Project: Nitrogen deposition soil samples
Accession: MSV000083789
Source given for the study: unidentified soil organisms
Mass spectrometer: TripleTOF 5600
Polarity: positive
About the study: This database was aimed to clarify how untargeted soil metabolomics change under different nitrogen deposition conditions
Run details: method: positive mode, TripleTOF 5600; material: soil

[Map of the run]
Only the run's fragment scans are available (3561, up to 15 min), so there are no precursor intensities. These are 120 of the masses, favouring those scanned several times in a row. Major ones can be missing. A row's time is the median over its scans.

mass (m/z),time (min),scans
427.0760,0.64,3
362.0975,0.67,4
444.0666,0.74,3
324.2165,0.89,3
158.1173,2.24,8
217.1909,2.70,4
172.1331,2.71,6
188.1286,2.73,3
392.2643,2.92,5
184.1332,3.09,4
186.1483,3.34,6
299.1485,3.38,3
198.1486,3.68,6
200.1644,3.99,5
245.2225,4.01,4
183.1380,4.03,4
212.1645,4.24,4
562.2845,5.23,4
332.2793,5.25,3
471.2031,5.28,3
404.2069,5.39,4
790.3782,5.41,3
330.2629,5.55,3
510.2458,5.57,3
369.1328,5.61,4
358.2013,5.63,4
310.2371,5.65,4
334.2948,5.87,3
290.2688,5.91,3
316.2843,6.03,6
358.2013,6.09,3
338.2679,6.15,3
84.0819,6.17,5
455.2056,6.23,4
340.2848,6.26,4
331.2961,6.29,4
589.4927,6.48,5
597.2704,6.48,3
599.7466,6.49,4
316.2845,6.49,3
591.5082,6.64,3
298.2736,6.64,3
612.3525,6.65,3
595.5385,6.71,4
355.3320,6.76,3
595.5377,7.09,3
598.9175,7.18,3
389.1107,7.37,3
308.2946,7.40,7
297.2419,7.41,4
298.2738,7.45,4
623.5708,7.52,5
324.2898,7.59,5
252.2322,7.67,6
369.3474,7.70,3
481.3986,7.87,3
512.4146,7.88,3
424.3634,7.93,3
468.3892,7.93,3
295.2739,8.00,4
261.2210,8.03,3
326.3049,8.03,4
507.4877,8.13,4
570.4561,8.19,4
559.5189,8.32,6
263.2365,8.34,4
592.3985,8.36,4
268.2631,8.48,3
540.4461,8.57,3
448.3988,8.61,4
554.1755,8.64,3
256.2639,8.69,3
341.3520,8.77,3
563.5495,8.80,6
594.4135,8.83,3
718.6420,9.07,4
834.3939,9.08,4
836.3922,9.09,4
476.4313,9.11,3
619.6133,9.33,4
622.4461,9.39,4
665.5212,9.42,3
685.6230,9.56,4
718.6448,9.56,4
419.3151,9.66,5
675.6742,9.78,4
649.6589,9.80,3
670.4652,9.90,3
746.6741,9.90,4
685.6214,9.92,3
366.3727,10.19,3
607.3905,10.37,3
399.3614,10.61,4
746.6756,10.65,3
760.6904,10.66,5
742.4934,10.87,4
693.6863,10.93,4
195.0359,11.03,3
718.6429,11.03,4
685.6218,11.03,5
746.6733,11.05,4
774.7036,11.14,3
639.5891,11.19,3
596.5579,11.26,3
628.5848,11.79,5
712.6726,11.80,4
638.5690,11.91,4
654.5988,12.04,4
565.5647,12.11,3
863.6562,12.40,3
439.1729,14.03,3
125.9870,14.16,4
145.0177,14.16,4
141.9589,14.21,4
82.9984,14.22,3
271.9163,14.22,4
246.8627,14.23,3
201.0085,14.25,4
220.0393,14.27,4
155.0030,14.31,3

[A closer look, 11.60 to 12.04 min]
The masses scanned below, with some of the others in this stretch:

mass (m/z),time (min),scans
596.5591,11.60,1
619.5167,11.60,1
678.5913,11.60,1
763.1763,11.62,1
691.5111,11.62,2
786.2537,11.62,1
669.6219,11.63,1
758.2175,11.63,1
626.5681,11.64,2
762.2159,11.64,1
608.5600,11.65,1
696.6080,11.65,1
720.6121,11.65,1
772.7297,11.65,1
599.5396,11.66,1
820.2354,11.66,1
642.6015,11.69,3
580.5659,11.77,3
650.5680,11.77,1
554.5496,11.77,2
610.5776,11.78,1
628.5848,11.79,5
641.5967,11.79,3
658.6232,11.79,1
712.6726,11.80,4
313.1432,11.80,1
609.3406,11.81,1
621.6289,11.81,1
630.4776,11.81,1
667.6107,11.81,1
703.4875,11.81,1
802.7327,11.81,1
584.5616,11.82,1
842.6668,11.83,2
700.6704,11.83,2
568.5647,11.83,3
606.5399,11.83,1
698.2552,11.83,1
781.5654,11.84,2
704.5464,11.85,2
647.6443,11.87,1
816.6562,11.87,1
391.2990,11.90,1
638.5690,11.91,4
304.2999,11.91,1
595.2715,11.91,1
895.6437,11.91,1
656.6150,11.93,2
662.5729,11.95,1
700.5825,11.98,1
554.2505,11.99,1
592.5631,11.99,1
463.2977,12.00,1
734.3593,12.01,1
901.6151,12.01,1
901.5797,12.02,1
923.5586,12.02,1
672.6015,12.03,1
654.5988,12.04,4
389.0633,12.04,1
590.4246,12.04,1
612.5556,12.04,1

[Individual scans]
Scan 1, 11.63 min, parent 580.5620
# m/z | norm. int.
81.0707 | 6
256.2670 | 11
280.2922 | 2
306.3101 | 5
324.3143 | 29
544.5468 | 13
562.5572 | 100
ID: Low-mass fragments fit 81.0707 C6H9+. Candidate ion formulas, none certain: C37H74NO3+, score 0.23. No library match.

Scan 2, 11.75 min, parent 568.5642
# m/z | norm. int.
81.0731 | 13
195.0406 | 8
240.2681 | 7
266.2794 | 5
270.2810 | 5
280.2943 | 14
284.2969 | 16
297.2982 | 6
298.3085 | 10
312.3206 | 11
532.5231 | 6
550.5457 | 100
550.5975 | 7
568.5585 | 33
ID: Ion formula C36H74NO3+; adduct and structure open. A better scan would help confirm this.

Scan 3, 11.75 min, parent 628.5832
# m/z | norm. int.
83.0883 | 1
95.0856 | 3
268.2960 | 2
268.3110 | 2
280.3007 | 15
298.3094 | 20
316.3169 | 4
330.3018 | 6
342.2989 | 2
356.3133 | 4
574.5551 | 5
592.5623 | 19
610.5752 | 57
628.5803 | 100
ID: Lipid Cer 38:0;O4 (C38H77NO5, [M+H]+); chains and positions are not fixed. Estimated probability 0.95.
Assigned peaks:
  95.0856 C7H11+
  280.3007 C19H38N+
  298.3094 C19H40NO+
  330.3018 C19H40NO3+
  342.2989 C20H40NO3+
  356.3133 C21H42NO3+
  574.5551 C38H72NO2+ (loss of 3 H2O)
  592.5623 C38H74NO3+ (loss of 2 H2O)
  610.5752 C38H76NO4+ (loss of H2O)
  628.5803 precursor

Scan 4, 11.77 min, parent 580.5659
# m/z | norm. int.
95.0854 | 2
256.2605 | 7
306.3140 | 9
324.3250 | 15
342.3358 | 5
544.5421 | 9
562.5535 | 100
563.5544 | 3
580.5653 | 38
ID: Tentatively the lipid Cer 37:1;O2 (C37H73NO3, [M+H]+). Estimated probability 0.54.
Assigned peaks:
  306.3140 C21H40N+
  324.3250 C21H42NO+
  342.3358 C21H44NO2+
  544.5421 C37H70NO+ (loss of 2 H2O)
  562.5535 C37H72NO2+ (loss of H2O)
  580.5653 precursor

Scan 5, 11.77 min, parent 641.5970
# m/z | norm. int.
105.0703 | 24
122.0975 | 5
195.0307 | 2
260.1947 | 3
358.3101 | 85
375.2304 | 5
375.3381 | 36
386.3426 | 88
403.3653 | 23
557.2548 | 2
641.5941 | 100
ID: Likely formula C42H76N2O2 ([M+H]+, ion C42H77N2O2+). Estimated probability 0.88.
Assigned peaks:
  105.0703 C8H9+
  122.0975 C8H12N+
  358.3101 C24H40NO+
  375.3381 C24H43N2O+
  386.3426 C26H44NO+
  403.3653 C26H47N2O+
  641.5941 precursor
Chance of each structure for C42H76N2O2 [M+H]+:
  CCCCCCCCCCCCCCCCCC(=O)NCc1cccc(CNC(=O)CCCCCCCCCCCCCCC)c1 (in silico), p=21%
  not listed, p=79%

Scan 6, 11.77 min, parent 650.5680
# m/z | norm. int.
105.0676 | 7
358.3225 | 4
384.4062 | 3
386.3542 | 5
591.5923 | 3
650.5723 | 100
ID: Elutes with scan 3, and the two masses fit one molecule, C38H77NO5, as [M+H]+ there and [M+Na]+ here. Probably Cer 38:0;O4, C38H77NO5, as [M+Na]+. Another ion of the same compound would help confirm this. Estimated probability 0.89.

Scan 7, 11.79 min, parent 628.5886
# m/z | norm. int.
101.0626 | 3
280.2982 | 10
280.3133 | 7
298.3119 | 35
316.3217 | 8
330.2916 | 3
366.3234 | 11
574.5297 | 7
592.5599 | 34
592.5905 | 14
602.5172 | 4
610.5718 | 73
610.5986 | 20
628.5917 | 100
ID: Probably Cer 38:0;O4, C38H77NO5, as [M+H]+. Estimated probability 0.83.
Assigned peaks:
  280.2982 C19H38N+
  298.3119 C19H40NO+
  316.3217 C19H42NO2+
  592.5599 C38H74NO3+ (loss of 2 H2O)
  610.5718 C38H76NO4+ (loss of H2O)
  628.5917 precursor

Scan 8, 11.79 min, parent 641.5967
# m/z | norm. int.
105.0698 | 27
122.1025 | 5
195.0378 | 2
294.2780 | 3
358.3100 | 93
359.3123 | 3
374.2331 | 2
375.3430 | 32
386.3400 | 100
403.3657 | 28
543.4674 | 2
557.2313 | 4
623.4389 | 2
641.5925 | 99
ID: Likely formula C42H76N2O2 ([M+H]+, ion C42H77N2O2+). Estimated probability 0.88.
Assigned peaks:
  105.0698 C8H9+
  358.3100 C24H40NO+
  386.3400 C26H44NO+
  403.3657 C26H47N2O+
  641.5925 precursor
Chance of each structure for C42H76N2O2 [M+H]+:
  CCCCCCCCCCCCCCCCCC(=O)NCc1cccc(CNC(=O)CCCCCCCCCCCCCCC)c1 (in silico), p=21%
  not listed, p=79%

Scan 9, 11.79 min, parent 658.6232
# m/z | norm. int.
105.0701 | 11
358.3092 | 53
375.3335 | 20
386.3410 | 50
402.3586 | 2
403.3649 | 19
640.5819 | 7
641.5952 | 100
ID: Comes out with scan 5, and together they fit one molecule, C42H76N2O2, as [M+H]+ there and [M+NH4]+ here. That would make the ion C42H80N3O2+.
Assigned peaks:
  105.0701 C8H9+
  358.3092 C24H40NO+
  375.3335 C24H43N2O+
  386.3410 C26H44NO+
  403.3649 C26H47N2O+
  641.5952 C42H77N2O2+ (loss of NH3)
Chance of each structure for C42H76N2O2 [M+NH4]+:
  CCCCCCCCCCCCCCCCCC(=O)NCc1cccc(CNC(=O)CCCCCCCCCCCCCCC)c1 (in silico), p=20%
  not listed, p=80%

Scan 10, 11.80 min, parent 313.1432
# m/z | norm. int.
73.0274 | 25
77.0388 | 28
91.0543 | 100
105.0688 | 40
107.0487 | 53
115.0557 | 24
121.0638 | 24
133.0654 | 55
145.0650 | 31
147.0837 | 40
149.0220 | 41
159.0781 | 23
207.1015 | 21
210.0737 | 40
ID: Likely formula C19H20O4 ([M+H]+, ion C19H21O4+). Estimated probability 0.84.
Assigned peaks:
  73.0274 C3H5O2+
  77.0388 C6H5+
  91.0543 C7H7+
  105.0688 C8H9+
  107.0487 C7H7O+
  115.0557 C9H7+
  121.0638 C8H9O+
  133.0654 C9H9O+
  145.0650 C10H9O+
  149.0220 C8H5O3+
  207.1015 C12H15O3+

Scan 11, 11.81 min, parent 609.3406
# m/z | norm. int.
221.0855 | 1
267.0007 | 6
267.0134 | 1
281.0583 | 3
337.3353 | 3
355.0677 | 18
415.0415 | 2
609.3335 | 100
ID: Best ion formula, uncertain: C34H50NaO8+. Another ion of the same compound would help confirm this.

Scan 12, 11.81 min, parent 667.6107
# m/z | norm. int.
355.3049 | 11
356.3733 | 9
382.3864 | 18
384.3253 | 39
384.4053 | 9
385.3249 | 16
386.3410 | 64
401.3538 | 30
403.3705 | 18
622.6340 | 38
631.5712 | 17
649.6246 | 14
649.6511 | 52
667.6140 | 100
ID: Best ion formula, uncertain: C44H79N2O2+. Another ion of the same compound would help confirm this. Estimated probability 0.55.
Assigned peaks:
  384.3253 C26H42NO+
  385.3249 C25H41N2O+
  386.3410 C26H44NO+
  401.3538 C26H45N2O+
  403.3705 C26H47N2O+
  667.6140 precursor

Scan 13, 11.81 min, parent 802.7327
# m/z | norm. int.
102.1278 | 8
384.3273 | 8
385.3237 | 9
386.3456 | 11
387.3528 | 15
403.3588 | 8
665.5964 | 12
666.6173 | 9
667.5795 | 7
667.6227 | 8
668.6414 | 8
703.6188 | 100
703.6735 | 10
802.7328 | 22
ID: Low-mass fragments fit 102.1278 C6H16N+. No confident formula. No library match.

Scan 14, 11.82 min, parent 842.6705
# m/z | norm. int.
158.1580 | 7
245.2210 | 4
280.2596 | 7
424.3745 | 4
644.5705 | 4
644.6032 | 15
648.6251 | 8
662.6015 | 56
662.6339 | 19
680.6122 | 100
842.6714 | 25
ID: Probably HexCer 42:2;O4, C48H91NO10, as [M+H]+. Estimated probability 0.76.
Assigned peaks:
  424.3745 C26H50NO3+
  644.6032 C42H78NO3+
  648.6251 C42H82NO3+
  842.6714 precursor

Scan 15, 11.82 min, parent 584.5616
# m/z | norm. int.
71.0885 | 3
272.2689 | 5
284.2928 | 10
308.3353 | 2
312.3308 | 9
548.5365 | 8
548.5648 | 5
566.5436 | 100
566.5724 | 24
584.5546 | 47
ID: Ion formula C36H74NO4+; adduct and structure open.

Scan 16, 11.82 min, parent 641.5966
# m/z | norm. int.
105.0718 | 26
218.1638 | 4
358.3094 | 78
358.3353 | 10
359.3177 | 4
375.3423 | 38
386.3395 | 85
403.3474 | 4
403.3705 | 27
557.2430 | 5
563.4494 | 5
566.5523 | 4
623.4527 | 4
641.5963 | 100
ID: Likely formula C42H76N2O2 ([M+H]+, ion C42H77N2O2+). Estimated probability 0.87.
Assigned peaks:
  358.3094 C24H40NO+
  386.3395 C26H44NO+
  403.3705 C26H47N2O+
  641.5963 precursor
Chance of each structure for C42H76N2O2 [M+H]+:
  CCCCCCCCCCCCCCCCCC(=O)NCc1cccc(CNC(=O)CCCCCCCCCCCCCCC)c1 (in silico), p=21%
  not listed, p=79%

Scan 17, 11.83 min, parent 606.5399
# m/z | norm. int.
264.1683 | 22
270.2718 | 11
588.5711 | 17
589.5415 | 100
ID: Probably Cer 36:0;O3, C36H73NO4, as [M+Na]+. Another ion of the same compound would help confirm this. Estimated probability 0.73.

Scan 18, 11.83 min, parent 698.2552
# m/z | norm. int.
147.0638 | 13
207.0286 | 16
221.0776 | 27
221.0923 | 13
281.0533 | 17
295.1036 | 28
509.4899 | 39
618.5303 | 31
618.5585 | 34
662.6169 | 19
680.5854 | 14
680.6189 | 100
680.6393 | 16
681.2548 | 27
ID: Likely siloxane background ion. A better scan would help confirm this. Estimated probability 0.93.

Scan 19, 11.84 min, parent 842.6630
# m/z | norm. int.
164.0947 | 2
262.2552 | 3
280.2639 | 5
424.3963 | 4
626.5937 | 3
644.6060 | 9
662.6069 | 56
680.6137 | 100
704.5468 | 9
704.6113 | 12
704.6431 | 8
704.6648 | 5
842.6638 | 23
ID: Probably HexCer 42:2;O4, C48H91NO10, as [M+H]+. Estimated probability 0.82.
Assigned peaks:
  280.2639 C18H34NO+
  644.6060 C46H78N+
  662.6069 C42H80NO4+
  680.6137 C42H82NO5+
  704.6113 C44H82NO5+
  704.6431 C41H86NO7+
  842.6638 precursor

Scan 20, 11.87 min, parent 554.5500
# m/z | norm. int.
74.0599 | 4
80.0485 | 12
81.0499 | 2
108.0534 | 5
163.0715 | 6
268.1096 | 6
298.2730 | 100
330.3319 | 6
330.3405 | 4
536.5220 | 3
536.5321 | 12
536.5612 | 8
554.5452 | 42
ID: Likely formula C35H71NO3 ([M+H]+, ion C35H72NO3+). Estimated probability 0.82.
Assigned peaks:
  80.0485 C5H6N+
  298.2730 C18H36NO2+
  554.5452 precursor

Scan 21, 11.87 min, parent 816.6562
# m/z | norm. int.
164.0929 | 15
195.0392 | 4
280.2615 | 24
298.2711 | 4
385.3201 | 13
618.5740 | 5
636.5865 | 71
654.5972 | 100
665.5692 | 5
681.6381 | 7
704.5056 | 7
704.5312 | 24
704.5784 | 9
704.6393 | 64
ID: Tentatively the lipid HexCer 40:1;O4 (C46H89NO10, [M+H]+). Estimated probability 0.59.
Assigned peaks:
  164.0929 C6H14NO4+
  280.2615 C18H34NO+
  636.5865 C40H78NO4+
  654.5972 C40H80NO5+
  665.5692 C41H77O6+
  681.6381 C43H85O5+
  704.5312 C38H74NO10+
  704.5784 C43H78NO6+
  704.6393 C41H86NO7+

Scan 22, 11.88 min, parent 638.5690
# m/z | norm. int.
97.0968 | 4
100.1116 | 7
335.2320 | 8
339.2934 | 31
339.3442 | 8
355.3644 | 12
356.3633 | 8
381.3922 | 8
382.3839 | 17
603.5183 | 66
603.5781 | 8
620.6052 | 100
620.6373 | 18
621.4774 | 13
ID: Likely inorganic or metal-containing ion. Estimated probability 0.80.

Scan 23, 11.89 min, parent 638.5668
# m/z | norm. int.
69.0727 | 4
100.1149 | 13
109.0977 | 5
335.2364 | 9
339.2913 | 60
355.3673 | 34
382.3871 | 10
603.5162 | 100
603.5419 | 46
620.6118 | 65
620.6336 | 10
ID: Best ion formula, uncertain: C39H76NO5+. A better scan would help confirm this.

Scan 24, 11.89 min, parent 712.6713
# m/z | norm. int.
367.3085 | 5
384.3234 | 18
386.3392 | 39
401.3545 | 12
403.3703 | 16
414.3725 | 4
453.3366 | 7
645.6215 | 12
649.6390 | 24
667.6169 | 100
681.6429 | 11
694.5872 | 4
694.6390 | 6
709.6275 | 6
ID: Neutral losses: C2H7N to 667.6169. Candidate ion formulas, none certain: C46H86N3O2+, score 0.45. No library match.

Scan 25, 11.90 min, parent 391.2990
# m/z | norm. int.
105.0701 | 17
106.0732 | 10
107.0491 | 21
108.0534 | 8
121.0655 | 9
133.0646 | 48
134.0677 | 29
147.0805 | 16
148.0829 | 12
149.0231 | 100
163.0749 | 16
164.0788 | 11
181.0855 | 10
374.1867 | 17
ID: Low-mass fragments fit 105.0701 C8H9+. No confident formula. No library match.

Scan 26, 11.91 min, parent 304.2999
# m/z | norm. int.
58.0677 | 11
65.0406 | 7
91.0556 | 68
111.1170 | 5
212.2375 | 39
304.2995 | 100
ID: Ion formula C21H38N+; adduct and structure open. Estimated probability 1.00. Likely class: Benzene and substituted derivatives. May be an in-source fragment.
Assigned peaks:
  91.0556 C7H7+
  111.1170 C8H15+
  212.2375 C14H30N+ (loss of C7H8)
  304.2995 precursor

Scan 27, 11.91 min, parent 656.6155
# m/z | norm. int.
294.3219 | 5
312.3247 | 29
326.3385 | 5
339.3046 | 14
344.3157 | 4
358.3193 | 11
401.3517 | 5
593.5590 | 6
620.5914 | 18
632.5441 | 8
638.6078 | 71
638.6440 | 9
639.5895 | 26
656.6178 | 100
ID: Best ion formula, uncertain: C40H82NO5+. Estimated probability 0.81.
Assigned peaks:
  312.3247 C20H42NO+
  326.3385 C21H44NO+
  339.3046 C25H39+
  344.3157 C20H42NO3+
  620.5914 C40H78NO3+ (loss of 2 H2O)
  638.6078 C40H80NO4+ (loss of H2O)
  639.5895 C40H79O5+ (loss of NH3)
  656.6178 precursor

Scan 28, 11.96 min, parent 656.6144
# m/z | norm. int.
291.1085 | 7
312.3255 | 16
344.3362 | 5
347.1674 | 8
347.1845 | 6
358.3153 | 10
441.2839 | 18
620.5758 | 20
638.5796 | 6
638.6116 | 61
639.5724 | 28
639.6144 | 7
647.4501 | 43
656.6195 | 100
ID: Best ion formula, uncertain: C40H82NO5+. A better scan would help confirm this.

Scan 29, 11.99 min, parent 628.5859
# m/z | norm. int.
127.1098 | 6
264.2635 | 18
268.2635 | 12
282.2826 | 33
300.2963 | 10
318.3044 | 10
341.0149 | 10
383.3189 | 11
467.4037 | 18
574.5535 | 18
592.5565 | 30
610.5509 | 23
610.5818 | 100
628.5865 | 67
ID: Tentatively the lipid Cer 38:0;O4 (C38H77NO5, [M+H]+). A better scan would help confirm this. Estimated probability 0.56.
Assigned peaks:
  268.2635 C17H34NO+
  574.5535 C38H72NO2+ (loss of 3 H2O)
  610.5818 C38H76NO4+ (loss of H2O)
  628.5865 precursor

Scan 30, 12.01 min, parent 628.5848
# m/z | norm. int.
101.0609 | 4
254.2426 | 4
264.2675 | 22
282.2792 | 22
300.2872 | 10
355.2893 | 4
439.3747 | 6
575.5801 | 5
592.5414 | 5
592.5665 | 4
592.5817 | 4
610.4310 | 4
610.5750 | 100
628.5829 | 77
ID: Tentatively the lipid Cer 38:0;O4 (C38H77NO5, [M+H]+). Estimated probability 0.59.
Assigned peaks:
  101.0609 C5H9O2+
  264.2675 C18H34N+
  282.2792 C18H36NO+
  300.2872 C18H38NO2+
  592.5665 C38H74NO3+ (loss of 2 H2O)
  610.5750 C38H76NO4+ (loss of H2O)
  628.5829 precursor

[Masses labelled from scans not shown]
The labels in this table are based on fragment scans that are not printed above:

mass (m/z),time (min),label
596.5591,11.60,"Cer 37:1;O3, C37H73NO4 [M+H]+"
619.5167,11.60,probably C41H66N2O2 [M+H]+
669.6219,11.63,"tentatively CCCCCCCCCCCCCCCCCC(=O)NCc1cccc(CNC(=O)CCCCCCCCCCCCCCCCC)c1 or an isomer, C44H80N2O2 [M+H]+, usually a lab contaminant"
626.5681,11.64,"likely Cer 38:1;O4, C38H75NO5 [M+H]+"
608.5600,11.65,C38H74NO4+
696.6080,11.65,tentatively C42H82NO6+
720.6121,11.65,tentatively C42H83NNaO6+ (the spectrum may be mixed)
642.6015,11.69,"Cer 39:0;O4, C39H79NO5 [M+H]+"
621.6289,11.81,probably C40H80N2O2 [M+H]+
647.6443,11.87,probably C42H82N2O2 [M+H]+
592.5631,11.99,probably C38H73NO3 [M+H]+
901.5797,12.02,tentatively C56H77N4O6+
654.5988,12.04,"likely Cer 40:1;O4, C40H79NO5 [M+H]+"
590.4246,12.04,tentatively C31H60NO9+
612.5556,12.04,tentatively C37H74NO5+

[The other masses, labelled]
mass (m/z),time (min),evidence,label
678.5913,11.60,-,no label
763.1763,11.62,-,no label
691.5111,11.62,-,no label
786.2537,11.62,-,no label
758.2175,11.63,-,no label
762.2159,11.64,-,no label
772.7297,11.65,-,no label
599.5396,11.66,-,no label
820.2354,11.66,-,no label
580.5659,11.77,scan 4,"tentatively Cer 37:1;O2, C37H73NO3 [M+H]+"
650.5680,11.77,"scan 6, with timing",probably [M+Na]+ of the molecule that gives 628.5848 (Cer 38:0;O4)
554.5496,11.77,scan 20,probably C35H71NO3 [M+H]+
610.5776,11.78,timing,probably [M+H-H2O]+ of the molecule that gives 628.5848 (Cer 38:0;O4)
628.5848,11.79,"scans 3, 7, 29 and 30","Cer 38:0;O4, C38H77NO5 [M+H]+"
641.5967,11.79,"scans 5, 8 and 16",probably C42H76N2O2 [M+H]+
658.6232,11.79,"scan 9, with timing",probably [M+NH4]+ of the molecule that gives 641.5967 (C42H76N2O2)
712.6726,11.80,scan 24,no label
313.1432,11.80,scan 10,probably C19H20O4 [M+H]+
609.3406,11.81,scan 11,tentatively C34H50NaO8+
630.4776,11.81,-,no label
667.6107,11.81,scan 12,tentatively C44H79N2O2+
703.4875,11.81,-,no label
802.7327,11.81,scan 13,no label
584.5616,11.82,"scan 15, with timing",probably [M+H]+ of the molecule that gives 606.5399 (likely Cer 36:0;O3)
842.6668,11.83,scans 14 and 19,"likely HexCer 42:2;O4, C48H91NO10 [M+H]+"
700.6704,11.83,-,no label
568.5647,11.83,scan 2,probably C36H74NO3+
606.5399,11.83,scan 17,"likely Cer 36:0;O3, C36H73NO4 [M+Na]+"
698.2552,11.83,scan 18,probably a siloxane background ion
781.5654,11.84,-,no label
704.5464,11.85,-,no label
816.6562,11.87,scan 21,"tentatively HexCer 40:1;O4, C46H89NO10 [M+H]+"
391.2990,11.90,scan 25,no label
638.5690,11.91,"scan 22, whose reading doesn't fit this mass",no label
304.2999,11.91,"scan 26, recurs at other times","C21H38N+ (perhaps background, or a peak's tail)"
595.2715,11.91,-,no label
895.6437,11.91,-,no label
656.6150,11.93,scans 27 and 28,tentatively C40H82NO5+
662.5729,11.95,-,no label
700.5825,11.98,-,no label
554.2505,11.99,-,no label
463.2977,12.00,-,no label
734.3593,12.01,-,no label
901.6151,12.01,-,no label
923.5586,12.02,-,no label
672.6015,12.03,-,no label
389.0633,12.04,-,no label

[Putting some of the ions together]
- At 11.79 min, 3 masses probably come from one molecule, Cer 38:0;O4 (C38H77NO5): 628.5848 [M+H]+, 650.5680 [M+Na]+ and 610.5776 [M+H-H2O]+.
- At 11.79 min, 2 masses probably come from one molecule, C42H76N2O2: 641.5967 [M+H]+ and 658.6232 [M+NH4]+.
- At 11.83 min, 2 masses probably come from one molecule, likely Cer 36:0;O3 (C36H73NO4): 606.5399 [M+Na]+ and 584.5616 [M+H]+.